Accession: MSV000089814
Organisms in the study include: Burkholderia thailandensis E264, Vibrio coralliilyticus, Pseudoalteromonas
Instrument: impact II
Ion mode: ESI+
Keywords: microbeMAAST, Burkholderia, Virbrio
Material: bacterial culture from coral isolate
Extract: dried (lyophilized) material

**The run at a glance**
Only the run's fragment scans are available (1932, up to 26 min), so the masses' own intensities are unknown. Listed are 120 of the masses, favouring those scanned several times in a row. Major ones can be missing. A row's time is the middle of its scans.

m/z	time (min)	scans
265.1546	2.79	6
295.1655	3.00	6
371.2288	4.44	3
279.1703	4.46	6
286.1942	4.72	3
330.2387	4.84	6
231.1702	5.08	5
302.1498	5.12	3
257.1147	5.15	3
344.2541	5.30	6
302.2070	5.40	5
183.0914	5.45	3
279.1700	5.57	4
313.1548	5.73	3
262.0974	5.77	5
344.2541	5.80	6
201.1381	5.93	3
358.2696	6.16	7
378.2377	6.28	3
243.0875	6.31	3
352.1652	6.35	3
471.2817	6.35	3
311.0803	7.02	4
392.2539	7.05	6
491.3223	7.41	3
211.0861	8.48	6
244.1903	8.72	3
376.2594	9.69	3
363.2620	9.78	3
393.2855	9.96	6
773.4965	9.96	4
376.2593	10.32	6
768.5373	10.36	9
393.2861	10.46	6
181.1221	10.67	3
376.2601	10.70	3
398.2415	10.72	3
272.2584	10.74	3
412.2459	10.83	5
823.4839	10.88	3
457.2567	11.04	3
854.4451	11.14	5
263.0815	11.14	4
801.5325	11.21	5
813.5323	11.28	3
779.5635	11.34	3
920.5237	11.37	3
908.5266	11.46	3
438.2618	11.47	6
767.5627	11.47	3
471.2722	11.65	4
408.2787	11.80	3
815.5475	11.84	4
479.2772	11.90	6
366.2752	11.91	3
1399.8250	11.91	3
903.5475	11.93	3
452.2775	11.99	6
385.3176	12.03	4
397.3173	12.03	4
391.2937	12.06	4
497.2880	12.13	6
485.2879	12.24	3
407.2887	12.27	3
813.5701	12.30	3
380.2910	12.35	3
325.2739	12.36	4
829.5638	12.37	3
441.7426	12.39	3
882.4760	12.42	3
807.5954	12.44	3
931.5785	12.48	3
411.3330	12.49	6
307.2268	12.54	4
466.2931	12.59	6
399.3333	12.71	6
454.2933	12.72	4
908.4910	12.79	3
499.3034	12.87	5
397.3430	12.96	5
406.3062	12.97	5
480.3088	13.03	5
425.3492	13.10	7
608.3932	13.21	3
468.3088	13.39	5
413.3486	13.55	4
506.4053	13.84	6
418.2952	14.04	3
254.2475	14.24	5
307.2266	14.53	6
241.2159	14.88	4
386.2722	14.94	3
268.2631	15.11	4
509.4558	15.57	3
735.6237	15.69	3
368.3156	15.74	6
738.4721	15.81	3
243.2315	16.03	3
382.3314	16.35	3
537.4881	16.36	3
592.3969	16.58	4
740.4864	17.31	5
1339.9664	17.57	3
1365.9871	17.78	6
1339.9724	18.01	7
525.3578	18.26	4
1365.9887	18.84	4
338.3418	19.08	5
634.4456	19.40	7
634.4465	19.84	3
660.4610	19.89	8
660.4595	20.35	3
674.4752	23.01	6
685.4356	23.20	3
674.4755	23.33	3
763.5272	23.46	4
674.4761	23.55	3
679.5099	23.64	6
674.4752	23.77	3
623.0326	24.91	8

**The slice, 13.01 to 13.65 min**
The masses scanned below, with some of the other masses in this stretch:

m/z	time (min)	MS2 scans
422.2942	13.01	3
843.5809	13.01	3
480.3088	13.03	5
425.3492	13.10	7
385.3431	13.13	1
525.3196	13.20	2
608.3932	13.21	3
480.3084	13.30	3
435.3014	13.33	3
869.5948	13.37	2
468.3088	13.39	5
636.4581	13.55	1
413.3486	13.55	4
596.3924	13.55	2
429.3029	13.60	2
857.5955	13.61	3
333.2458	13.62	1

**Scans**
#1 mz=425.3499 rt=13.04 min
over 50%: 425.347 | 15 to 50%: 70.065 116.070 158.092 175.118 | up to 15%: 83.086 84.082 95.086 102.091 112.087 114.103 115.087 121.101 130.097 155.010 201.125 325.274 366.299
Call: C23H45N4O3+; most likely C23H44N4O3 as [M+H]+. No structure assigned. Likely class: Carboxylic acids and derivatives.
Peaks:
m/z 425.347 C23H45N4O3+ (precursor)
m/z 366.299 C22H40NO3+ loss of CH5N3
m/z 325.274 C20H37O3+
m/z 175.118 C6H15N4O2+
m/z 158.092 C6H12N3O2+
m/z 130.097 C5H12N3O+
m/z 121.101 C9H13+
m/z 116.070 C5H10NO2+
m/z 115.087 C5H11N2O+
m/z 114.103 C5H12N3+
m/z 112.087 C5H10N3+
m/z 102.091 C5H12NO+
m/z 95.086 C7H11+
m/z 84.082 C5H10N+
m/z 83.086 C6H11+
m/z 70.065 C4H8N+

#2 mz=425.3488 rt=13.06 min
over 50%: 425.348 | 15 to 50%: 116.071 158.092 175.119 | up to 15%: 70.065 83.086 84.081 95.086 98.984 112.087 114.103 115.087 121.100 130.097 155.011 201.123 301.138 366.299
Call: C23H45N4O3+; most likely C23H44N4O3 as [M+H]+. No structure assigned. Likely class: Carboxylic acids and derivatives.
Peaks:
m/z 425.348 C23H45N4O3+ (precursor)
m/z 366.299 C22H40NO3+ loss of CH5N3
m/z 201.123 C9H17N2O3+
m/z 175.119 C6H15N4O2+
m/z 158.092 C6H12N3O2+
m/z 130.097 C5H12N3O+
m/z 121.100 C9H13+
m/z 116.071 C5H10NO2+
m/z 115.087 C5H11N2O+
m/z 114.103 C5H12N3+
m/z 112.087 C5H10N3+
m/z 95.086 C7H11+
m/z 84.081 C5H10N+
m/z 83.086 C6H11+
m/z 70.065 C4H8N+

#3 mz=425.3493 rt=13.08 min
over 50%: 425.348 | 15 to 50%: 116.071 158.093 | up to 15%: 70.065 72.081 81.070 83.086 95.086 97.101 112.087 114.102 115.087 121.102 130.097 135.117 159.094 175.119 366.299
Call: C23H45N4O3+; most likely C23H44N4O3 as [M+H]+. No structure assigned. Likely class: Carboxylic acids and derivatives.
Peaks:
m/z 425.348 C23H45N4O3+ (precursor)
m/z 366.299 C22H40NO3+ loss of CH5N3
m/z 175.119 C6H15N4O2+
m/z 158.093 C6H12N3O2+
m/z 135.117 C10H15+
m/z 130.097 C5H12N3O+
m/z 121.102 C9H13+
m/z 116.071 C5H10NO2+
m/z 115.087 C5H11N2O+
m/z 114.102 C5H12N3+
m/z 112.087 C5H10N3+
m/z 97.101 C7H13+
m/z 95.086 C7H11+
m/z 83.086 C6H11+
m/z 81.070 C6H9+
m/z 72.081 C4H10N+
m/z 70.065 C4H8N+

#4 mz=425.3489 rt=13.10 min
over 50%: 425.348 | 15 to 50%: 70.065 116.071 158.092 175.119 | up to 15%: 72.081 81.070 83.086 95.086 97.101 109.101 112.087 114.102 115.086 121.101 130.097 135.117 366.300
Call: C23H45N4O3+; most likely C23H44N4O3 as [M+H]+. No structure assigned. Likely class: Carboxylic acids and derivatives.
Peaks:
m/z 425.348 C23H45N4O3+ (precursor)
m/z 366.300 C22H40NO3+ loss of CH5N3
m/z 175.119 C6H15N4O2+
m/z 158.092 C6H12N3O2+
m/z 135.117 C10H15+
m/z 130.097 C5H12N3O+
m/z 121.101 C9H13+
m/z 116.071 C5H10NO2+
m/z 115.086 C5H11N2O+
m/z 114.102 C5H12N3+
m/z 112.087 C5H10N3+
m/z 109.101 C8H13+
m/z 97.101 C7H13+
m/z 95.086 C7H11+
m/z 83.086 C6H11+
m/z 81.070 C6H9+
m/z 72.081 C4H10N+
m/z 70.065 C4H8N+

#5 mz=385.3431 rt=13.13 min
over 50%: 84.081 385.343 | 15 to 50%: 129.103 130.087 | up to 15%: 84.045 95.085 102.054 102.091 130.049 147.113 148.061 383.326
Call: Likely Lys-C16:0, CCCCCCCCCCCCCCCC(=O)NC(CCCCN)C(=O)O or a close isomer (C22H44N2O3, [M+H]+). Likely class: Carboxylic acids and derivatives.
Peaks:
m/z 385.343 C22H45N2O3+ (precursor)
m/z 147.113 C6H15N2O2+
m/z 130.087 C6H12NO2+
m/z 130.049 C5H8NO3+
m/z 129.103 C6H13N2O+
m/z 102.091 C5H12NO+
m/z 102.054 C4H8NO2+
m/z 95.085 C7H11+
m/z 84.081 C5H10N+
m/z 84.045 C4H6NO+

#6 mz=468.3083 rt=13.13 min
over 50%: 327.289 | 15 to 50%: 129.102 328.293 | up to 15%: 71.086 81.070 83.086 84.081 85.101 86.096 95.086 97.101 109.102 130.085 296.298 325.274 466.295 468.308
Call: Lipid: LPE 17:0 (C22H46NO7P, [M+H]+).
Peaks:
m/z 468.308 C22H47NO7P+ (precursor)
m/z 327.289 C20H39O3+
m/z 325.274 C20H37O3+
m/z 97.101 C7H13+
m/z 95.086 C7H11+
m/z 85.101 C6H13+
m/z 84.081 C5H10N+

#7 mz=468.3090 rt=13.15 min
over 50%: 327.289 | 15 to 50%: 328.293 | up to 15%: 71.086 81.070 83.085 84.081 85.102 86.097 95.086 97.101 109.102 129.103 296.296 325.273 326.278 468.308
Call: lysophosphatidylethanolamine; LPE 17:0; C22H46NO7P; [M+H]+.
Peaks:
m/z 468.308 C22H47NO7P+ (precursor)
m/z 327.289 C20H39O3+
m/z 325.273 C20H37O3+
m/z 296.296 C19H38NO+
m/z 109.102 C8H13+
m/z 95.086 C7H11+
m/z 85.102 C6H13+
m/z 84.081 C5H10N+
m/z 83.085 C6H11+
m/z 81.070 C6H9+
m/z 71.086 C5H11+

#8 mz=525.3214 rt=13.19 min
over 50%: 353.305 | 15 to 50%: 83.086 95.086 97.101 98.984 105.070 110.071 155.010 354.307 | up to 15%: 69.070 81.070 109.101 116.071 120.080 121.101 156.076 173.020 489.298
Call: C25H50O9P+; most likely C25H49O9P as [M+H]+. No structure assigned. Likely class: Glycerophospholipids.
Peaks:
m/z 489.298 C25H46O7P+ loss of 2 H2O
m/z 353.305 C22H41O3+
m/z 173.020 C3H10O6P+
m/z 155.010 C3H8O5P+
m/z 121.101 C9H13+
m/z 109.101 C8H13+
m/z 105.070 C8H9+
m/z 98.984 H4O4P+
m/z 97.101 C7H13+
m/z 95.086 C7H11+
m/z 83.086 C6H11+
m/z 81.070 C6H9+
m/z 69.070 C5H9+

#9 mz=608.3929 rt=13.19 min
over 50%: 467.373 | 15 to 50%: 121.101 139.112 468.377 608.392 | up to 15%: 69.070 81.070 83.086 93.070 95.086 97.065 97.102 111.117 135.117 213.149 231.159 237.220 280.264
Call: Ion formula C30H59NO9P+; adduct and structure open. Likely class: Glycerophospholipids.
Peaks:
m/z 608.392 C30H59NO9P+ (precursor)
m/z 467.373 C28H51O5+
m/z 280.264 C18H34NO+
m/z 231.159 C12H23O4+
m/z 213.149 C12H21O3+
m/z 139.112 C9H15O+
m/z 135.117 C10H15+
m/z 121.101 C9H13+
m/z 111.117 C8H15+
m/z 97.102 C7H13+
m/z 97.065 C6H9O+
m/z 95.086 C7H11+
m/z 93.070 C7H9+
m/z 83.086 C6H11+
m/z 81.070 C6H9+
m/z 69.070 C5H9+

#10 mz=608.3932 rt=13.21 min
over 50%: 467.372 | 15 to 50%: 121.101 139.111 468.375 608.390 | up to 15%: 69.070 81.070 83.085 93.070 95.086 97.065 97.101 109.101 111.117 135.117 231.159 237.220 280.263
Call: Ion formula C30H59NO9P+; adduct and structure open. Likely class: Glycerophospholipids.
Peaks:
m/z 608.390 C30H59NO9P+ (precursor)
m/z 467.372 C28H51O5+
m/z 280.263 C18H34NO+
m/z 237.220 C16H29O+
m/z 231.159 C12H23O4+
m/z 139.111 C9H15O+
m/z 135.117 C10H15+
m/z 121.101 C9H13+
m/z 111.117 C8H15+
m/z 109.101 C8H13+
m/z 97.101 C7H13+
m/z 97.065 C6H9O+
m/z 95.086 C7H11+
m/z 93.070 C7H9+
m/z 83.085 C6H11+
m/z 81.070 C6H9+
m/z 69.070 C5H9+

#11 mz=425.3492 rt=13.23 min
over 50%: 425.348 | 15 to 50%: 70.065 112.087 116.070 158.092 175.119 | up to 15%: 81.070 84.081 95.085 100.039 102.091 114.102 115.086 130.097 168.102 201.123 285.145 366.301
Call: C23H45N4O3+; most likely C23H44N4O3 as [M+H]+. No structure assigned. Likely class: Carboxylic acids and derivatives.
Peaks:
m/z 425.348 C23H45N4O3+ (precursor)
m/z 366.301 C22H40NO3+ loss of CH5N3
m/z 201.123 C9H17N2O3+
m/z 175.119 C6H15N4O2+
m/z 168.102 C9H14NO2+
m/z 158.092 C6H12N3O2+
m/z 130.097 C5H12N3O+
m/z 116.070 C5H10NO2+
m/z 115.086 C5H11N2O+
m/z 114.102 C5H12N3+
m/z 112.087 C5H10N3+
m/z 102.091 C5H12NO+
m/z 100.039 C4H6NO2+
m/z 95.085 C7H11+
m/z 84.081 C5H10N+
m/z 81.070 C6H9+
m/z 70.065 C4H8N+

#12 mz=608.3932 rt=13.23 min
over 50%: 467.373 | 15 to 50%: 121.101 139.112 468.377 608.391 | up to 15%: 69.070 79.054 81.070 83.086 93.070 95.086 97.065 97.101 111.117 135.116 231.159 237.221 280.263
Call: Ion formula C30H59NO9P+; adduct and structure open. Likely class: Glycerophospholipids.
Peaks:
m/z 608.391 C30H59NO9P+ (precursor)
m/z 467.373 C28H51O5+
m/z 280.263 C18H34NO+
m/z 237.221 C16H29O+
m/z 231.159 C12H23O4+
m/z 139.112 C9H15O+
m/z 135.116 C10H15+
m/z 121.101 C9H13+
m/z 111.117 C8H15+
m/z 97.101 C7H13+
m/z 97.065 C6H9O+
m/z 95.086 C7H11+
m/z 93.070 C7H9+
m/z 83.086 C6H11+
m/z 81.070 C6H9+
m/z 79.054 C6H7+
m/z 69.070 C5H9+

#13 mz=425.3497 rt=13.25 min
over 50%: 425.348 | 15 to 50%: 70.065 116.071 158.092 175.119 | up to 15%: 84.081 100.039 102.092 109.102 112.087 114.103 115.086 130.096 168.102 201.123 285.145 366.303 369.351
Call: C23H45N4O3+; most likely C23H44N4O3 as [M+H]+. No structure assigned. Likely class: Carboxylic acids and derivatives.
Peaks:
m/z 425.348 C23H45N4O3+ (precursor)
m/z 201.123 C9H17N2O3+
m/z 175.119 C6H15N4O2+
m/z 168.102 C9H14NO2+
m/z 158.092 C6H12N3O2+
m/z 116.071 C5H10NO2+
m/z 115.086 C5H11N2O+
m/z 114.103 C5H12N3+
m/z 112.087 C5H10N3+
m/z 109.102 C8H13+
m/z 102.092 C5H12NO+
m/z 100.039 C4H6NO2+
m/z 84.081 C5H10N+
m/z 70.065 C4H8N+

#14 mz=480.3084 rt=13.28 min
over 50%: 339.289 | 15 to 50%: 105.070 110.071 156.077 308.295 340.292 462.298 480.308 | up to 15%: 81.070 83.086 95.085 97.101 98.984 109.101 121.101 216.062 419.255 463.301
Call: Fragments are those of a lysophosphatidylethanolamine. Mass fits LPE 18:1, C23H46NO7P, as [M+H]+.
Peaks:
m/z 480.308 C23H47NO7P+ (precursor)
m/z 462.298 C23H45NO6P+ loss of H2O
m/z 419.255 C21H40O6P+ loss of C2H7NO
m/z 339.289 C21H39O3+
m/z 308.295 C20H38NO+
m/z 216.062 C5H15NO6P+
m/z 121.101 C9H13+
m/z 109.101 C8H13+
m/z 105.070 C8H9+
m/z 98.984 H4O4P+
m/z 97.101 C7H13+
m/z 95.085 C7H11+
m/z 83.086 C6H11+
m/z 81.070 C6H9+

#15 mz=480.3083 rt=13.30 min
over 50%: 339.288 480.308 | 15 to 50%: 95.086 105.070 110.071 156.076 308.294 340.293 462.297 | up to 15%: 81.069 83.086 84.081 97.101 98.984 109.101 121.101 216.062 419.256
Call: LPE 18:1, C23H46NO7P, [M+H]+; lysophosphatidylethanolamine by its class-specific fragments. The chain is known only by its carbons and double bonds.
Peaks:
m/z 480.308 C23H47NO7P+ (precursor)
m/z 462.297 C23H45NO6P+ loss of H2O
m/z 419.256 C21H40O6P+ loss of C2H7NO
m/z 339.288 C21H39O3+
m/z 308.294 C20H38NO+
m/z 216.062 C5H15NO6P+
m/z 121.101 C9H13+
m/z 109.101 C8H13+
m/z 105.070 C8H9+
m/z 98.984 H4O4P+
m/z 97.101 C7H13+
m/z 95.086 C7H11+
m/z 84.081 C5H10N+
m/z 83.086 C6H11+
m/z 81.069 C6H9+

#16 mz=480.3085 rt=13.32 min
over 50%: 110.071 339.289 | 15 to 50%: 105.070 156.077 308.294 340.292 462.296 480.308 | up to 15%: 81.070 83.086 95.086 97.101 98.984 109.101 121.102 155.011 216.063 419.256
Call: Fragments are those of a lysophosphatidylethanolamine. Mass fits LPE 18:1, C23H46NO7P, as [M+H]+.
Peaks:
m/z 480.308 C23H47NO7P+ (precursor)
m/z 462.296 C23H45NO6P+ loss of H2O
m/z 419.256 C21H40O6P+ loss of C2H7NO
m/z 339.289 C21H39O3+
m/z 308.294 C20H38NO+
m/z 216.063 C5H15NO6P+
m/z 155.011 C3H8O5P+
m/z 109.101 C8H13+
m/z 105.070 C8H9+
m/z 98.984 H4O4P+
m/z 97.101 C7H13+
m/z 95.086 C7H11+
m/z 83.086 C6H11+
m/z 81.070 C6H9+

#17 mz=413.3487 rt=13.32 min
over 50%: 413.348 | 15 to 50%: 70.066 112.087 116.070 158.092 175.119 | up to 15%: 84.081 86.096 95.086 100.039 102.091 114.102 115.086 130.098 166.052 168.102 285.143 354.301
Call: Likely C16:0 N-Acyl Arginine, CCCCCCCCCCCCCCCC(=O)NC(CCCN=C(N)N)C(=O)O or a close isomer (C22H44N4O3, [M+H]+). Likely class: Carboxylic acids and derivatives.
Peaks:
m/z 413.348 C22H45N4O3+ (precursor)
m/z 354.301 C21H40NO3+ loss of CH5N3
m/z 175.119 C6H15N4O2+
m/z 168.102 C9H14NO2+
m/z 158.092 C6H12N3O2+
m/z 130.098 C5H12N3O+
m/z 116.070 C5H10NO2+
m/z 115.086 C5H11N2O+
m/z 114.102 C5H12N3+
m/z 112.087 C5H10N3+
m/z 102.091 C5H12NO+
m/z 100.039 C4H6NO2+
m/z 95.086 C7H11+
m/z 86.096 C5H12N+
m/z 84.081 C5H10N+
m/z 70.066 C4H8N+
Candidates for C22H44N4O3 [M+H]+, with the chance of each:
0.43 C16:0 N-Acyl Arginine, CCCCCCCCCCCCCCCC(=O)NC(CCCN=C(N)N)C(=O)O
0.05 CCCCCCCCCCCCCCCC(=O)N(CCCC(N)C(=O)O)C(=N)N
0.52 not listed

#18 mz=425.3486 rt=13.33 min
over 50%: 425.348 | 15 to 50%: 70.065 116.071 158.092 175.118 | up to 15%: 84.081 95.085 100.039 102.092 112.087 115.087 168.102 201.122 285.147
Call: C23H45N4O3+; most likely C23H44N4O3 as [M+H]+. No structure assigned. Likely class: Carboxylic acids and derivatives.
Peaks:
m/z 425.348 C23H45N4O3+ (precursor)
m/z 175.118 C6H15N4O2+
m/z 168.102 C9H14NO2+
m/z 158.092 C6H12N3O2+
m/z 116.071 C5H10NO2+
m/z 115.087 C5H11N2O+
m/z 112.087 C5H10N3+
m/z 102.092 C5H12NO+
m/z 100.039 C4H6NO2+
m/z 95.085 C7H11+
m/z 84.081 C5H10N+
m/z 70.065 C4H8N+

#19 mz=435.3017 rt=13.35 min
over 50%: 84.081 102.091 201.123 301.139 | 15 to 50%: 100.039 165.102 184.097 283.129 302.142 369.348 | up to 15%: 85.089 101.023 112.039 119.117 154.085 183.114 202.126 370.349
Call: By mass alone: 112.039 C5H6NO2+, 102.091 C5H12NO+, 101.023 C4H5O3+, 100.039 C4H6NO2+, 84.081 C5H10N+. Often a marker: 84.081 (lysine or pipecolate immonium); isomers are possible. No confident formula. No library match.

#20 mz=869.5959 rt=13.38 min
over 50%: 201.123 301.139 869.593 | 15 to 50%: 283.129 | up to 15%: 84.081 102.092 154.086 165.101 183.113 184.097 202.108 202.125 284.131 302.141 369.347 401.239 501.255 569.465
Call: By mass alone: 102.092 C5H12NO+, 84.081 C5H10N+. No confident formula. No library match.

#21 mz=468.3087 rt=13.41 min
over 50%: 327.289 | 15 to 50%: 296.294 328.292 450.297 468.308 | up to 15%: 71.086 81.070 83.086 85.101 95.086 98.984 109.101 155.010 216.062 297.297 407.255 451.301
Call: Level 3: LPE 17:0 | C22H46NO7P | [M+H]+.
Peaks:
m/z 468.308 C22H47NO7P+ (precursor)
m/z 450.297 C22H45NO6P+ loss of H2O
m/z 407.255 C20H40O6P+ loss of C2H7NO
m/z 327.289 C20H39O3+
m/z 296.294 C19H38NO+
m/z 216.062 C5H15NO6P+
m/z 98.984 H4O4P+
m/z 95.086 C7H11+
m/z 85.101 C6H13+
m/z 71.086 C5H11+

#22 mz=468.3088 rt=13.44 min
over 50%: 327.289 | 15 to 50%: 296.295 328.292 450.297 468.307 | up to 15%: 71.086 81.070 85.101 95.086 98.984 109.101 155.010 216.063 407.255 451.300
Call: [M+H]+ of LPE 17:0, C22H46NO7P (rule-based lipid annotation). The spectrum gives chain length, not branching or attachment site.
Peaks:
m/z 468.307 C22H47NO7P+ (precursor)
m/z 450.297 C22H45NO6P+ loss of H2O
m/z 407.255 C20H40O6P+ loss of C2H7NO
m/z 327.289 C20H39O3+
m/z 296.295 C19H38NO+
m/z 216.063 C5H15NO6P+
m/z 155.010 C3H8O5P+
m/z 98.984 H4O4P+
m/z 95.086 C7H11+
m/z 85.101 C6H13+

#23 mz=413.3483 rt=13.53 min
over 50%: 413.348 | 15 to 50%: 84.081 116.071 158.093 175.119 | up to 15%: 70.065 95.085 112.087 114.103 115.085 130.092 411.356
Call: Formula C22H44N4O3, ion [M+H]+. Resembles C16:0 N-Acyl Arginine (C(N)(N)=NCCCC(NC(=O)CCCCCCCCCCCCCCC)C(=O)O) but not peak for peak; possibly an isomer. The spectrum does not place double bonds or branches.
Peaks:
m/z 413.348 C22H45N4O3+ (precursor)
m/z 175.119 C6H15N4O2+
m/z 158.093 C6H12N3O2+
m/z 116.071 C5H10NO2+
m/z 114.103 C5H12N3+
m/z 112.087 C5H10N3+
m/z 95.085 C7H11+
m/z 70.065 C4H8N+

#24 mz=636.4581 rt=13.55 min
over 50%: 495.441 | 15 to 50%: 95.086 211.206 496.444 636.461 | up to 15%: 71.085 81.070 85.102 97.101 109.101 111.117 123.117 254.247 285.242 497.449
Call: PE 28:0, C33H66NO8P, [M+H]+; phosphatidylethanolamine by its class-specific fragments.
Peaks:
m/z 636.461 C33H67NO8P+ (precursor)
m/z 495.441 C31H59O4+
m/z 285.242 C17H33O3+
m/z 254.247 C16H32NO+
m/z 211.206 C14H27O+
m/z 123.117 C9H15+
m/z 111.117 C8H15+
m/z 109.101 C8H13+
m/z 97.101 C7H13+
m/z 95.086 C7H11+
m/z 85.102 C6H13+
m/z 81.070 C6H9+
m/z 71.085 C5H11+

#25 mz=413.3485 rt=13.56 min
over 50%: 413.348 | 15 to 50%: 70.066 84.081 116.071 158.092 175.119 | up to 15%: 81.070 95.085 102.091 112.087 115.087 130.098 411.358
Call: Level 3: C22H44N4O3 | [M+H]+ | C16:0 N-Acyl Arginine or isomer | CCCCCCCCCCCCCCCC(=O)NC(CCCN=C(N)N)C(=O)O The spectrum does not place double bonds or branches.
Peaks:
m/z 413.348 C22H45N4O3+ (precursor)
m/z 175.119 C6H15N4O2+
m/z 158.092 C6H12N3O2+
m/z 130.098 C5H12N3O+
m/z 116.071 C5H10NO2+
m/z 115.087 C5H11N2O+
m/z 112.087 C5H10N3+
m/z 95.085 C7H11+
m/z 81.070 C6H9+
m/z 70.066 C4H8N+

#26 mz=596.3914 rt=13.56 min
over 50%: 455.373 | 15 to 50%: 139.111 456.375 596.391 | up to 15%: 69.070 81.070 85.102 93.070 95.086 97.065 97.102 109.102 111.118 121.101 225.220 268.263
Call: Neutral losses: C2H8NO4P to 455.373. By mass alone: 121.101 C9H13+, 109.102 C8H13+, 97.065 C6H9O+, 95.086 C7H11+, 93.070 C7H9+, 85.102 C6H13+, 81.070 C6H9+. No confident formula. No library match.

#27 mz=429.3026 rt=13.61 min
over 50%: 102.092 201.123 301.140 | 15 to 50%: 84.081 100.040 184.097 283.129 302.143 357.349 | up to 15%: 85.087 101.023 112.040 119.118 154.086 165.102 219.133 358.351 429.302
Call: By mass alone: 119.118 C5H15N2O+, 112.040 C5H6NO2+, 102.092 C5H12NO+, 101.023 C4H5O3+, 100.040 C4H6NO2+, 84.081 C5H10N+. Often a marker: 84.081 (lysine or pipecolate immonium); isomers are possible. No confident formula. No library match.

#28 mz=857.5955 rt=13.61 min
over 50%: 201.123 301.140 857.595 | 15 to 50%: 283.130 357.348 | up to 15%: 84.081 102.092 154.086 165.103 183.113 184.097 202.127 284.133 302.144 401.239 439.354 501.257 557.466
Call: C43H81N6O11+; most likely C43H80N6O11 as [M+H]+. No structure assigned.
Peaks:
m/z 857.595 C43H81N6O11+ (precursor)
m/z 357.348 C21H45N2O2+
m/z 201.123 C9H17N2O3+
m/z 184.097 C9H14NO3+
m/z 183.113 C9H15N2O2+
m/z 165.103 C9H13N2O+
m/z 154.086 C8H12NO2+
m/z 102.092 C5H12NO+
m/z 84.081 C5H10N+
Candidates for C43H80N6O11 [M+H]+, with the chance of each:
0.17 CCCCCCCCCCCCCCCC(=O)NCCCCCN(O)C(=O)CCC(=O)NCCCCCN(O)C(=O)CCC(=O)NCCCCCN(O)C(=O)CCC(=O)O (in silico)
0.83 not listed

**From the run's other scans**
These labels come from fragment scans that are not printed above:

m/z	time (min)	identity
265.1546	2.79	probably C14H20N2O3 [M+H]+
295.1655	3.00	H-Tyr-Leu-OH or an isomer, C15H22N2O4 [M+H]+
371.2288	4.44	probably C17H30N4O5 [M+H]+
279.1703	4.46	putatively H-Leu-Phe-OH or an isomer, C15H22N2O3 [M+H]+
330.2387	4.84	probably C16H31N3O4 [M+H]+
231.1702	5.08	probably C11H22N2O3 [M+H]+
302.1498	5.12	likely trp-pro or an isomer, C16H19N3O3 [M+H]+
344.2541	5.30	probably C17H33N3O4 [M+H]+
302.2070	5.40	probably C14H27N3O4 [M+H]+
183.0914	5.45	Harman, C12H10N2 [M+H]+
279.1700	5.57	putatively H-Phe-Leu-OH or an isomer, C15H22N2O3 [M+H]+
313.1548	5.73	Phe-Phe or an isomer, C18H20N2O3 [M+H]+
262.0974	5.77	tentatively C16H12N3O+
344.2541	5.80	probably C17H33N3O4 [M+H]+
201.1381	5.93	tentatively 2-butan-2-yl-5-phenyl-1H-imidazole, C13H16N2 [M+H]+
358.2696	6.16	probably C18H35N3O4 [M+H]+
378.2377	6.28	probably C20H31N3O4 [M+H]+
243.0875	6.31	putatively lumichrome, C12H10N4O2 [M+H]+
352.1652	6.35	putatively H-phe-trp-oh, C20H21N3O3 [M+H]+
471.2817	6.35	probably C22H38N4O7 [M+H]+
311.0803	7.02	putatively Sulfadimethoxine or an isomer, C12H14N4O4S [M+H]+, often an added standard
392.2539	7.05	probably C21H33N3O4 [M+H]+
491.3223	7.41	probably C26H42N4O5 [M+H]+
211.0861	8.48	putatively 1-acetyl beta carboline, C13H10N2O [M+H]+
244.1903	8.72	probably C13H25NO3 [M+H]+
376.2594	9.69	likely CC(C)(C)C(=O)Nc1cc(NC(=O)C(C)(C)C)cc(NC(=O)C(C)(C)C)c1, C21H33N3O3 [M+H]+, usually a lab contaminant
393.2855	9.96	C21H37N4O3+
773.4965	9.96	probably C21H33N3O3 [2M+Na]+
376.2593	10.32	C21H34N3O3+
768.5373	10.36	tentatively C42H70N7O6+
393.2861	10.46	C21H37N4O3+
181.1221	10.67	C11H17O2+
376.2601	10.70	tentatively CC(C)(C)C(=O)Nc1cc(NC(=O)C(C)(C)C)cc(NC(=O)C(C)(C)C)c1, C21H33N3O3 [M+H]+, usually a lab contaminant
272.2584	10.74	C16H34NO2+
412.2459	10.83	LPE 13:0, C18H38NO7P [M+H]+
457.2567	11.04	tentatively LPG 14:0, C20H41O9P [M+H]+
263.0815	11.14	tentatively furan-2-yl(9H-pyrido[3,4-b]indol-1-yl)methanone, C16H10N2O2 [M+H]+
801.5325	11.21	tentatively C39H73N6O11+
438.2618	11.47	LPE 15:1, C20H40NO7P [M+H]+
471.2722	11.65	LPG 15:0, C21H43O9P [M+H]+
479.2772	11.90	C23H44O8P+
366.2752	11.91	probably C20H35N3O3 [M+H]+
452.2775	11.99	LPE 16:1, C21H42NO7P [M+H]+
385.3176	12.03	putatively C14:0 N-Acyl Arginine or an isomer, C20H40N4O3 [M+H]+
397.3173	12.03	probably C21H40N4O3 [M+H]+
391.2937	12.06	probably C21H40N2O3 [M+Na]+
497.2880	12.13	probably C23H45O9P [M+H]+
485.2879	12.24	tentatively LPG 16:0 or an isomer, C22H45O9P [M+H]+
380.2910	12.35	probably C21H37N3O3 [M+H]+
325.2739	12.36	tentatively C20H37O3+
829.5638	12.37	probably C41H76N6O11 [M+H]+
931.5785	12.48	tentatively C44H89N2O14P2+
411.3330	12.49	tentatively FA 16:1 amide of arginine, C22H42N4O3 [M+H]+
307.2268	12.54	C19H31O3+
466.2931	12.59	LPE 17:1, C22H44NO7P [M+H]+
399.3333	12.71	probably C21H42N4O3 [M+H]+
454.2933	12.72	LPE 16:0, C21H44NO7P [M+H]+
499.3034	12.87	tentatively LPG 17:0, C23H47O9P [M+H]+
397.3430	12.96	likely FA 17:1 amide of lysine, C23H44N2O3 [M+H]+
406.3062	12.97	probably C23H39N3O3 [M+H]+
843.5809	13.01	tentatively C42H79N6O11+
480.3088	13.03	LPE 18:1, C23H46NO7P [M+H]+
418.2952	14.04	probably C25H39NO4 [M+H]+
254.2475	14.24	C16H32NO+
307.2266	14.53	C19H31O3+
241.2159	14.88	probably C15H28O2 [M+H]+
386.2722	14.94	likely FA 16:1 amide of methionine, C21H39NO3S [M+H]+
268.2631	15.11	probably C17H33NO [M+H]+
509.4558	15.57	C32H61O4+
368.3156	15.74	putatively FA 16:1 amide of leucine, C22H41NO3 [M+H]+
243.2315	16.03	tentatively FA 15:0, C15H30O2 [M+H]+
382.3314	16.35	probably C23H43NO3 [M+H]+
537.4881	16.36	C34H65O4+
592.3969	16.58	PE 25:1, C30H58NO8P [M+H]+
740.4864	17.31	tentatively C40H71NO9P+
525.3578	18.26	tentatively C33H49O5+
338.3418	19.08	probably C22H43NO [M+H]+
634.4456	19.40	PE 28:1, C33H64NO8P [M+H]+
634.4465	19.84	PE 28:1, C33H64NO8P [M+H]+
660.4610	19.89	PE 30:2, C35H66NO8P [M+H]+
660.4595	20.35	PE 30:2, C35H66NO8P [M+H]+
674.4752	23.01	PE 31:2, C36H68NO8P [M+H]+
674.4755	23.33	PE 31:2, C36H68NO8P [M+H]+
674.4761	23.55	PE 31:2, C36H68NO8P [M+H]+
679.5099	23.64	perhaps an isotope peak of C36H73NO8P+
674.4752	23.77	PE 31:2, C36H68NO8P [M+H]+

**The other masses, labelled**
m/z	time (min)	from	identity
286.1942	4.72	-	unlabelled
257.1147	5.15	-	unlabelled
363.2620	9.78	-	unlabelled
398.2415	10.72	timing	probably [M+Na]+ of the molecule that gives 376.2601 (C21H33N3O3), usually a lab contaminant
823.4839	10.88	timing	probably [2M+H]+ of the molecule that gives 412.2459 (LPE 13:0)
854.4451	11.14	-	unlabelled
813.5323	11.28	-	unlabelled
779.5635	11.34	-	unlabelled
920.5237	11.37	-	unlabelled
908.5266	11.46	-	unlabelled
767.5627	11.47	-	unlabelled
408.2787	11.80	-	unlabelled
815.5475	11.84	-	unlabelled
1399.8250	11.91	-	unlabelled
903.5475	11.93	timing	probably [2M+H]+ of the molecule that gives 452.2775 (LPE 16:1)
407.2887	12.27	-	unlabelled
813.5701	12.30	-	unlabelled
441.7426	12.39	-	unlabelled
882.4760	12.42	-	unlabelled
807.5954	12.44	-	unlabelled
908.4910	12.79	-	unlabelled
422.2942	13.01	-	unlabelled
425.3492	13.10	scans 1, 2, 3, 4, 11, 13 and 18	probably C23H44N4O3 [M+H]+
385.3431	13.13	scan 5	likely Lys-C16:0 or an isomer, C22H44N2O3 [M+H]+
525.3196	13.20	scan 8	probably C25H49O9P [M+H]+
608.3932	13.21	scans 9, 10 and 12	C30H59NO9P+
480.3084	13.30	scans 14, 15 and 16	LPE 18:1, C23H46NO7P [M+H]+
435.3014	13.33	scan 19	unlabelled
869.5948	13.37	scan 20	unlabelled
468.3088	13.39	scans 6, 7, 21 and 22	LPE 17:0, C22H46NO7P [M+H]+
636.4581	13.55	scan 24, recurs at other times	PE 28:0, C33H66NO8P [M+H]+ (perhaps background, or a peak's tail)
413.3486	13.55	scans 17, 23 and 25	likely C16:0 N-Acyl Arginine or an isomer, C22H44N4O3 [M+H]+
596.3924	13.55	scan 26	unlabelled
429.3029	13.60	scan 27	unlabelled
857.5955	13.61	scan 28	probably C43H80N6O11 [M+H]+
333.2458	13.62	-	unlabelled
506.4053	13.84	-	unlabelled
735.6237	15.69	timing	probably [2M+H]+ of the molecule that gives 368.3156 (putatively FA 16:1 amide of leucine)
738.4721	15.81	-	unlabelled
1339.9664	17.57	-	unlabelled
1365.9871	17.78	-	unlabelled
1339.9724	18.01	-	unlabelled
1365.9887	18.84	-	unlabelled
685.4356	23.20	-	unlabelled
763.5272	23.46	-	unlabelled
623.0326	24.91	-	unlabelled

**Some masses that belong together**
- At 10.70 min, 2 masses probably come from one molecule, tentatively CC(C)(C)C(=O)Nc1cc(NC(=O)C(C)(C)C)cc(NC(=O)C(C)(C)C)c1 (C21H33N3O3), usually a lab contaminant: 376.2601 [M+H]+ and 398.2415 [M+Na]+.
- At 10.83 min, 2 masses probably come from one molecule, LPE 13:0 (C18H38NO7P): 412.2459 [M+H]+ and 823.4839 [2M+H]+.
- At 11.99 min, 2 masses probably come from one molecule, LPE 16:1 (C21H42NO7P): 452.2775 [M+H]+ and 903.5475 [2M+H]+.
- At 15.74 min, 2 masses probably come from one molecule, putatively FA 16:1 amide of leucine (C22H41NO3): 368.3156 [M+H]+ and 735.6237 [2M+H]+.